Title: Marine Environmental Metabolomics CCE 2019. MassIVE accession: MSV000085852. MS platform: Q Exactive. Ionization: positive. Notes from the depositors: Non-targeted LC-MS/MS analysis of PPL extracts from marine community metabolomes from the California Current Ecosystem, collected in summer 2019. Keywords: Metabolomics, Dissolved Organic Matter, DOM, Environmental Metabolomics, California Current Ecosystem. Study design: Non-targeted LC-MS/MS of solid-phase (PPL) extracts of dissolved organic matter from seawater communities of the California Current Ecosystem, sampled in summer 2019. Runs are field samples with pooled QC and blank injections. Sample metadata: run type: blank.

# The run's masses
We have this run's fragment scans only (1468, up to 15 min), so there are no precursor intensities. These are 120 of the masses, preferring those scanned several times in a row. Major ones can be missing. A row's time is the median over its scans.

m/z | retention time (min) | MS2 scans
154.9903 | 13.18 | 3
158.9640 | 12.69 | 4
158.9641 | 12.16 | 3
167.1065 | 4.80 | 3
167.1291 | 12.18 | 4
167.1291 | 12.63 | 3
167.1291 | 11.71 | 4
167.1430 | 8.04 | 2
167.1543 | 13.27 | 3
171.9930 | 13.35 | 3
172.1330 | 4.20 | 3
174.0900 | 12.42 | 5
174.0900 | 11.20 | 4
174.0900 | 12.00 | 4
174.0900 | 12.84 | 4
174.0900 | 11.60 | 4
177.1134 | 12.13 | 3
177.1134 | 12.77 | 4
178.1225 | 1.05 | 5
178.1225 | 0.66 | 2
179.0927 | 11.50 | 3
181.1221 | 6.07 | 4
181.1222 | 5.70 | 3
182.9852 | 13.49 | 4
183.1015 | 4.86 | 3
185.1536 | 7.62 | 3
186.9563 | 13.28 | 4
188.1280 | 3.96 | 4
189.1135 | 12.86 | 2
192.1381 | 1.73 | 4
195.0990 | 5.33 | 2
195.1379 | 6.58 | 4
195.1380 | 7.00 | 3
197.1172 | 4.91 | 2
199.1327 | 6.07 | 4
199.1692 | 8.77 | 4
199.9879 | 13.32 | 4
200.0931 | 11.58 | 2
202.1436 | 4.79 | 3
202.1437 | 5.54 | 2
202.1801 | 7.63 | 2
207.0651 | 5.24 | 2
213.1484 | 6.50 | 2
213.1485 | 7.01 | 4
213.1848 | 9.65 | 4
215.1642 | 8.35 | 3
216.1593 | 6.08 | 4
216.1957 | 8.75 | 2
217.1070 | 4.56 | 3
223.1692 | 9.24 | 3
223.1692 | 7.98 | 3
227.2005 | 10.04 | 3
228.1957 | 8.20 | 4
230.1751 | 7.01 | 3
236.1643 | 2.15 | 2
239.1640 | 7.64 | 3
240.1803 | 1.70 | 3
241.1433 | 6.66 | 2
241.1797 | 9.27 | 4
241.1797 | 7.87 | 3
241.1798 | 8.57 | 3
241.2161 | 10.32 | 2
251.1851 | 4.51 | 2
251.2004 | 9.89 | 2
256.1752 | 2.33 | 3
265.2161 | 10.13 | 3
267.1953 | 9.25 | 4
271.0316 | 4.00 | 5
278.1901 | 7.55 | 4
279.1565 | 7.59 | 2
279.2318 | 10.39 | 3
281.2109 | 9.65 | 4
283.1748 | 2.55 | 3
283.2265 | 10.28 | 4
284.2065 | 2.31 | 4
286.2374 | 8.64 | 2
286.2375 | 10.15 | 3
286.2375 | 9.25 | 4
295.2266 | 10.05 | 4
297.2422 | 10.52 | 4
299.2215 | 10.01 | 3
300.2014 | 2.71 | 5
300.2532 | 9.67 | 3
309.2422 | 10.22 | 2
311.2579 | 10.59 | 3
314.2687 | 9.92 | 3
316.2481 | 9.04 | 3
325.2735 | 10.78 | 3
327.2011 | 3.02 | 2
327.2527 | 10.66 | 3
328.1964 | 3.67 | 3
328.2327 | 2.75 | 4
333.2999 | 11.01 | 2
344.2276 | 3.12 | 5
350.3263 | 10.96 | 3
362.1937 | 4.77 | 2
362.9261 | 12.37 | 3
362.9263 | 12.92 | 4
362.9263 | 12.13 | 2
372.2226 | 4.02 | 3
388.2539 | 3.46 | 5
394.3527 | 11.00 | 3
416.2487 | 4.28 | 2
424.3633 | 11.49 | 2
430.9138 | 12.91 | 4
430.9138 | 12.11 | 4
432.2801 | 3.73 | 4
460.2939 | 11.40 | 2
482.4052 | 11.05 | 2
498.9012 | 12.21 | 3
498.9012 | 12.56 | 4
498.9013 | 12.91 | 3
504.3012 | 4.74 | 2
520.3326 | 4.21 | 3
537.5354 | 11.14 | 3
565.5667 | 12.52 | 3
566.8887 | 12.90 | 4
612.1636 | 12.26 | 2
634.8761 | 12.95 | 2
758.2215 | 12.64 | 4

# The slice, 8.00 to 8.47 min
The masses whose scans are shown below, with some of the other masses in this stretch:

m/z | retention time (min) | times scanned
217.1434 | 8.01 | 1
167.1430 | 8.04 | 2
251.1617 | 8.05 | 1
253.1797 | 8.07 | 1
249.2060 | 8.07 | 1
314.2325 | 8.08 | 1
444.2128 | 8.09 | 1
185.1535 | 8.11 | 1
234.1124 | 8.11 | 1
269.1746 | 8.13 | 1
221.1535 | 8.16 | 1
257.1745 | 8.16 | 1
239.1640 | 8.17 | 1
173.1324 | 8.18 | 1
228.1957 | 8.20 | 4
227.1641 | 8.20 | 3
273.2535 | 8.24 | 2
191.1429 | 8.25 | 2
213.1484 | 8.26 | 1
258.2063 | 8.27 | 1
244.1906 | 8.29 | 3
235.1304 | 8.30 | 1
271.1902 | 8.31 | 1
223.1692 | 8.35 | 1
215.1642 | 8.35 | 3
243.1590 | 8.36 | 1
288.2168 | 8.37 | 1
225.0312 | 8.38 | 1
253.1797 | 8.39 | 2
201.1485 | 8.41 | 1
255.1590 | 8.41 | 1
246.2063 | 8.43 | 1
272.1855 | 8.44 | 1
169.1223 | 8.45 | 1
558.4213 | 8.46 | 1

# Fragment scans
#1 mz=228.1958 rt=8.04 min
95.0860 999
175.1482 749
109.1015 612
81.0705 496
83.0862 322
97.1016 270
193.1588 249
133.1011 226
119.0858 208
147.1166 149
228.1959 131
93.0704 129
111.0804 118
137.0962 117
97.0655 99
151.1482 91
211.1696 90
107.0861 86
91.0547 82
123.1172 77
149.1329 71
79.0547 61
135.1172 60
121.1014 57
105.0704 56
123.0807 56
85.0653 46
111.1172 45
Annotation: Ion formula C13H26NO2+; adduct and structure open.

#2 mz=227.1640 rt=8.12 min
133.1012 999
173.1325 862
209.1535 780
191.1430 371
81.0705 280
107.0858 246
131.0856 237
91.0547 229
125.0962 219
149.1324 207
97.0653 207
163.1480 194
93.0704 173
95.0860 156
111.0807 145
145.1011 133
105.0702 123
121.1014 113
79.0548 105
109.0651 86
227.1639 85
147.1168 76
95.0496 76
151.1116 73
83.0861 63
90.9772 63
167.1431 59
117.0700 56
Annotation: Ion formula C13H23O3+; adduct and structure open.

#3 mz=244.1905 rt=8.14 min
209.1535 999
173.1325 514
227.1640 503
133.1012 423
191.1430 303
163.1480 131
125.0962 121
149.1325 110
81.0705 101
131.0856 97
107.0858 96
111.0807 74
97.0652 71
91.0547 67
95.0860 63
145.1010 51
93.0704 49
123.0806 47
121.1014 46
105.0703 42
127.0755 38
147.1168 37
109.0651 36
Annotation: Ion C13H26NO3+, likely [M+NH4]+ of C13H22O3; structure open.
Structure candidates for C13H22O3 [M+NH4]+, most likely first: tridecane-2,7,12-trione, CC(=O)CCCCC(=O)CCCCC(C)=O (0.28); other (0.72)

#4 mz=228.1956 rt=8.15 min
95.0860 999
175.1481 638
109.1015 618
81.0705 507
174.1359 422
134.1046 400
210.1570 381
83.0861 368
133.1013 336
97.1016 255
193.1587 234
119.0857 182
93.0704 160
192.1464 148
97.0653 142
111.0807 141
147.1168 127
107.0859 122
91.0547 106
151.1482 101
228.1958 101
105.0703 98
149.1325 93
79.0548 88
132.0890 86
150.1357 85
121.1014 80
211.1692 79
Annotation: Ion formula C13H26NO2+; adduct and structure open. Likely class: Fatty Acyls.

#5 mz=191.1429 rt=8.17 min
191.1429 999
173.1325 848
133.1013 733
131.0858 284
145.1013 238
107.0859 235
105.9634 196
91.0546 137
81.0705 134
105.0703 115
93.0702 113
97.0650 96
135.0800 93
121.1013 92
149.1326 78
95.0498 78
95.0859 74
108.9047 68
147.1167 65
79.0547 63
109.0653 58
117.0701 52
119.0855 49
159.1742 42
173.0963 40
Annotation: Ion formula C13H19O+; adduct and structure open.

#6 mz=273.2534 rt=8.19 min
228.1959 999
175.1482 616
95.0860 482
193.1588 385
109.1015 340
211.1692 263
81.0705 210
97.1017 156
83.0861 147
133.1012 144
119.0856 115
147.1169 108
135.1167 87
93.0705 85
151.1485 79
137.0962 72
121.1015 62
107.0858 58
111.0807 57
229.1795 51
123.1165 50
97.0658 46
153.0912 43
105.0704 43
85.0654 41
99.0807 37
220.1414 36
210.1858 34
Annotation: Mass differences fit C2H7N to 228.1959. By mass alone: 97.1017 C7H13+, 83.0861 C6H11+. Ranked ion formulas (unconfirmed): C15H33N2O2+ 0.35. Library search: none.

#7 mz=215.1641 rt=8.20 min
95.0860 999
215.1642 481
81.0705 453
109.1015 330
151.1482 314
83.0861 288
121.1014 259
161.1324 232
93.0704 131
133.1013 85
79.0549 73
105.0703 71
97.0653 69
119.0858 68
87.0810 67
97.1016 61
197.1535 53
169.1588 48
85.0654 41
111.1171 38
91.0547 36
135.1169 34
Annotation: Fragments: 95.0860 C7H11+, 81.0705 C6H9+. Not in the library, but it fragments like 3-Hydroxydecanoic acid (CCCCCCCC(O)CC(=O)O) offset by +26.0157 = +C2H2. (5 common, 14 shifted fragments) That gives C12H22O3 ([M+H]+). Most simply C2H2 more (two carbons and a double bond), position undetermined. The scaffold is a hypothesis.

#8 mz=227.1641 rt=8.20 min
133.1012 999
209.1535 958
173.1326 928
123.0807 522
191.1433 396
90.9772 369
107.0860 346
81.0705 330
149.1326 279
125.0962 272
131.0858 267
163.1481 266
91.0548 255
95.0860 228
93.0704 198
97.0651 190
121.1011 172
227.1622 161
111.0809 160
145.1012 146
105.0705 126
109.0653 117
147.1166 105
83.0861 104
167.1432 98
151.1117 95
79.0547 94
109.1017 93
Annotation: Ion formula C13H23O3+; adduct and structure open.

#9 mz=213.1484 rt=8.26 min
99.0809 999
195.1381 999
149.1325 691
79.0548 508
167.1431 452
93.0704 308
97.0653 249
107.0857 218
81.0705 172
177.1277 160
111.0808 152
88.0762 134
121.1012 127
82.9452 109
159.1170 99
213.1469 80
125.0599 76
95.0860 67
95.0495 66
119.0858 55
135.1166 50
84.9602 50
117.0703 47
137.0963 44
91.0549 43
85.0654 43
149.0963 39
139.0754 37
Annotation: Mass differences fit H2O to 195.1381, 2 H2O to 177.1277, CH2O2 to 167.1431, CH2O2 + H2O to 149.1325. Ion C12H21O3+, likely [M+H]+ of C12H20O3; structure open.

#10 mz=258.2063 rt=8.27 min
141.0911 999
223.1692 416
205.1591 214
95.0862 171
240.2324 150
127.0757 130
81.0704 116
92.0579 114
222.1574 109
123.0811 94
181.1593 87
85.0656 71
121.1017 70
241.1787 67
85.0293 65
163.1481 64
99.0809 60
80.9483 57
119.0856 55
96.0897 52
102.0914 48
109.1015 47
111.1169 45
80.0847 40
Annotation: Peaks explained: 223.1692 C14H23O2+, 205.1591 C14H21O+, 141.0911 C8H13O2+. Ion C14H28NO3+, likely [M+NH4]+ of C14H24O3; structure open.

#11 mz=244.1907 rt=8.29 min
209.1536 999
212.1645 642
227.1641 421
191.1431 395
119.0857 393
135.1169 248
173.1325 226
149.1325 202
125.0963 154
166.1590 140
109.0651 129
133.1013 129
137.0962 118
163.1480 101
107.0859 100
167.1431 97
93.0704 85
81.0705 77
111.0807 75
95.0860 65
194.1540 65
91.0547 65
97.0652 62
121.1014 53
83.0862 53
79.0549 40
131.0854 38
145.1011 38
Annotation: Ion formula C13H26NO3+; adduct and structure open.

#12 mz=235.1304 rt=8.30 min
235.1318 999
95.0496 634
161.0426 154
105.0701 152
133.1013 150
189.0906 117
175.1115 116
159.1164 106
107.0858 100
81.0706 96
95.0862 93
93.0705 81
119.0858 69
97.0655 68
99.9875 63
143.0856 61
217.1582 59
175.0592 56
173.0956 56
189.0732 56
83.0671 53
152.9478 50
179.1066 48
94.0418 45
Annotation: Comes out with scan 9, and the two masses fit one molecule, C12H20O3, as [M+H]+ there and [M+Na]+ here. So this ion is probably C12H20NaO3+.

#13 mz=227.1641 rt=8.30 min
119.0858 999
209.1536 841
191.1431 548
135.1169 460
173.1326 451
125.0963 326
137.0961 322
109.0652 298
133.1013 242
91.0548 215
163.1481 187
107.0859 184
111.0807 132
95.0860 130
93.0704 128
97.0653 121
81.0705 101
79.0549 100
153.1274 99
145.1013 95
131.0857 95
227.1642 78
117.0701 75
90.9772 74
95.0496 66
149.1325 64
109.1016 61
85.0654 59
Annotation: Ion formula C13H23O3+; adduct and structure open.

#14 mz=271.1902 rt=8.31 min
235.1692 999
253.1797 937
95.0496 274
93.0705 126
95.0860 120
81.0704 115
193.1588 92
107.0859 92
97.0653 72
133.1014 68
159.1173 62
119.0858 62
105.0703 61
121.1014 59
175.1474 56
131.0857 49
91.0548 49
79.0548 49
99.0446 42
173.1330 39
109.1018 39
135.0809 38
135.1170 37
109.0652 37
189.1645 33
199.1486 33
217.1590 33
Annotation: Fragment formulas: 253.1797 C15H25O3+, 235.1692 C15H23O2+, 95.0860 C7H11+, 95.0496 C6H7O+, 93.0705 C7H9+, 81.0704 C6H9+. Ion formula C15H27O4+; adduct and structure open.

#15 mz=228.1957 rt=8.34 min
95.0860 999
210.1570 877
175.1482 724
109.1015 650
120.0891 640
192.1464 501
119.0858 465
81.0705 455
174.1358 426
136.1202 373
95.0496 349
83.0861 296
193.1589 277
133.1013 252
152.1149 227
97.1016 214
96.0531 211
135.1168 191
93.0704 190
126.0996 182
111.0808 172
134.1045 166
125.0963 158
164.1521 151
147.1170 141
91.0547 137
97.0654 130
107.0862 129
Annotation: Fragment formulas: 175.1482 C13H19+, 95.0860 C7H11+. Ion formula C13H26NO2+; adduct and structure open.

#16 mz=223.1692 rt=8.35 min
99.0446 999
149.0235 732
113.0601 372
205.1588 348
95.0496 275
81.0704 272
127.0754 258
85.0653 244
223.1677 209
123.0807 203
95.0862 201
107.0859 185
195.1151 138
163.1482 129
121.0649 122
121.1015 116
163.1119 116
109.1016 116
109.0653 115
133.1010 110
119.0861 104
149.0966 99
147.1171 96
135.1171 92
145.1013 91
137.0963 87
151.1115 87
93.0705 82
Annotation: Mass differences fit H2O to 205.1588, C2H4O2 to 163.1482. Ion C14H23O2+, likely [M+H]+ of C14H22O2; structure open.
Structure candidates for C14H22O2 [M+H]+, most likely first: Rishitin, C=C(C)C1CCC2=C(C1)C(C)C(O)C(O)C2 (0.14); [(2E,6Z)-nona-2,6-dienyl] (E)-2-methylbut-2-enoate, CC=C(C)C(=O)OCC=CCCC=CCC (0.05); [(2E)-3,7-dimethylocta-2,6-dienyl] (E)-but-2-enoate, CC=CC(=O)OCC=C(C)CCC=C(C)C (0.04); other (0.77)

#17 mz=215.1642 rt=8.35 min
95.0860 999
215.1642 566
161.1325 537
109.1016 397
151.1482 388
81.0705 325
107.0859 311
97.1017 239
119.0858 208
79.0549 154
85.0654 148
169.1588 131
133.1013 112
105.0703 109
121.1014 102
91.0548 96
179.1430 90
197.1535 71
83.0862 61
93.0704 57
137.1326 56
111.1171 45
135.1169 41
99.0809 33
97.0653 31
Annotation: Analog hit: 3-Hydroxydecanoic acid | CCCCCCCC(O)CC(=O)O | [M+H]+ | delta +26.0157 | +C2H2. 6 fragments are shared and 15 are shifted. Likely C12H22O3, observed as [M+H]+. Reads as C2H2 more (two carbons and a double bond). The formula is firmer than the structure.

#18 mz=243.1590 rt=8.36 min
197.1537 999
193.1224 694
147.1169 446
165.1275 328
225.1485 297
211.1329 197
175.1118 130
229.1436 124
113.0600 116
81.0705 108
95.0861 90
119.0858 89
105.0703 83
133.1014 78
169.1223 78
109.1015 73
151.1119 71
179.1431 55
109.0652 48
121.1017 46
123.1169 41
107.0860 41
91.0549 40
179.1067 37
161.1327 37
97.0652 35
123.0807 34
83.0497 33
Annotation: Peaks explained: 197.1537 C12H21O2+, 193.1224 C12H17O2+, 147.1169 C11H15+. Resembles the [M+H]+ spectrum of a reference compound (CCCCCCC1OC23OC1CCC2CCC(O)C3O, m/z 285.2060); the precursor differs by -C3H6. (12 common, 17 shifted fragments) So [M+H]+ of C13H22O4. The scaffold is a hypothesis.

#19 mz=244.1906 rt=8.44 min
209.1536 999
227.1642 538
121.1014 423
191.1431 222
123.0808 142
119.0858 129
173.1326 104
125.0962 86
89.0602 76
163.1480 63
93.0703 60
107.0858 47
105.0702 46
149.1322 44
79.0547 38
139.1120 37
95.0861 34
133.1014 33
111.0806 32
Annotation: Fragments: 227.1642 C13H23O3+, 209.1536 C13H21O2+, 121.1014 C9H13+. Ion C13H26NO3+, likely [M+NH4]+ of C13H22O3; structure open.

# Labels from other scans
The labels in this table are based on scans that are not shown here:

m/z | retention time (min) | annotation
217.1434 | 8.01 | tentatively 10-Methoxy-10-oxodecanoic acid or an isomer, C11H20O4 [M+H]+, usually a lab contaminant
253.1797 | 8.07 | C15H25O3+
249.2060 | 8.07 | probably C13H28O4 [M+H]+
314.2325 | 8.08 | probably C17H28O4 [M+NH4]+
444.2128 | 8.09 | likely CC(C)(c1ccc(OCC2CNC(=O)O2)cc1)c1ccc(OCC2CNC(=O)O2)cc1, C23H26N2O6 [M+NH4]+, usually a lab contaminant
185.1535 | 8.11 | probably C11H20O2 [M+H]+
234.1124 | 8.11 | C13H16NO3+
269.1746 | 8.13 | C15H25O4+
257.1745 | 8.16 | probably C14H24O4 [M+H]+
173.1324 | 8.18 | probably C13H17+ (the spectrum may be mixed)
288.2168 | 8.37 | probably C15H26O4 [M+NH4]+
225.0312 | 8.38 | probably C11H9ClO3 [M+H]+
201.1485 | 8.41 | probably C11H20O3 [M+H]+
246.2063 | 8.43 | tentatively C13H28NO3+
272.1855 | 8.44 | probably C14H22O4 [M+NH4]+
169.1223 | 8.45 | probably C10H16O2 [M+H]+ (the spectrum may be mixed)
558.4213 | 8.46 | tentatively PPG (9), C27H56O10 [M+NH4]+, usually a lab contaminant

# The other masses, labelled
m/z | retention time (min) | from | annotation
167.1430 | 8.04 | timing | probably [M+H-H2O]+ of the molecule that gives 185.1535 (C11H20O2)
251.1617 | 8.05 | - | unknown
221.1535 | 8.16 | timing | probably [M+H-2H2O]+ of the molecule that gives 257.1745 (C14H24O4)
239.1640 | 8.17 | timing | probably [M+H-H2O]+ of the molecule that gives 257.1745 (C14H24O4)
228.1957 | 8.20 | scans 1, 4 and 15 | C13H26NO2+
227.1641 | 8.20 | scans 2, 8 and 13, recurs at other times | C13H23O3+ (perhaps background, or a peak's tail)
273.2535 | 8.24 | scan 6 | unknown
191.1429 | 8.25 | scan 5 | C13H19O+
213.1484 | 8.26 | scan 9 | probably C12H20O3 [M+H]+
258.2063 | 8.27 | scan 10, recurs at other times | probably C14H24O3 [M+NH4]+ (perhaps background, or a peak's tail)
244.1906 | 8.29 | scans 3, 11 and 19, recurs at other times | probably C13H22O3 [M+NH4]+ (perhaps background, or a peak's tail)
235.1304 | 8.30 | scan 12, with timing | probably [M+Na]+ of the molecule that gives 213.1484 (C12H20O3)
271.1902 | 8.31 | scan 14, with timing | probably [M+H]+ of the molecule that gives 288.2168 (C15H26O4)
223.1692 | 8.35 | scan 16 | probably C14H22O2 [M+H]+
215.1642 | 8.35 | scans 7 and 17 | probably C12H22O3 [M+H]+
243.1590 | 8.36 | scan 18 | probably C13H22O4 [M+H]+
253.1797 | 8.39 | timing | probably [M+H-H2O]+ of the molecule that gives 288.2168 (C15H26O4)
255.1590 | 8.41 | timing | probably [M+H]+ of the molecule that gives 272.1855 (C14H22O4)

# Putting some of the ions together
- At 8.11 min, 2 masses probably come from one molecule, C11H20O2: 185.1535 [M+H]+ and 167.1430 [M+H-H2O]+.
- At 8.16 min, 3 masses probably come from one molecule, C14H24O4: 257.1745 [M+H]+, 239.1640 [M+H-H2O]+ and 221.1535 [M+H-2H2O]+.
- At 8.26 min, 2 masses probably come from one molecule, C12H20O3: 213.1484 [M+H]+ and 235.1304 [M+Na]+.
- At 8.37 min, 3 masses probably come from one molecule, C15H26O4: 288.2168 [M+NH4]+, 271.1902 [M+H]+ and 253.1797 [M+H-H2O]+.
- At 8.44 min, 2 masses probably come from one molecule, C14H22O4: 272.1855 [M+NH4]+ and 255.1590 [M+H]+.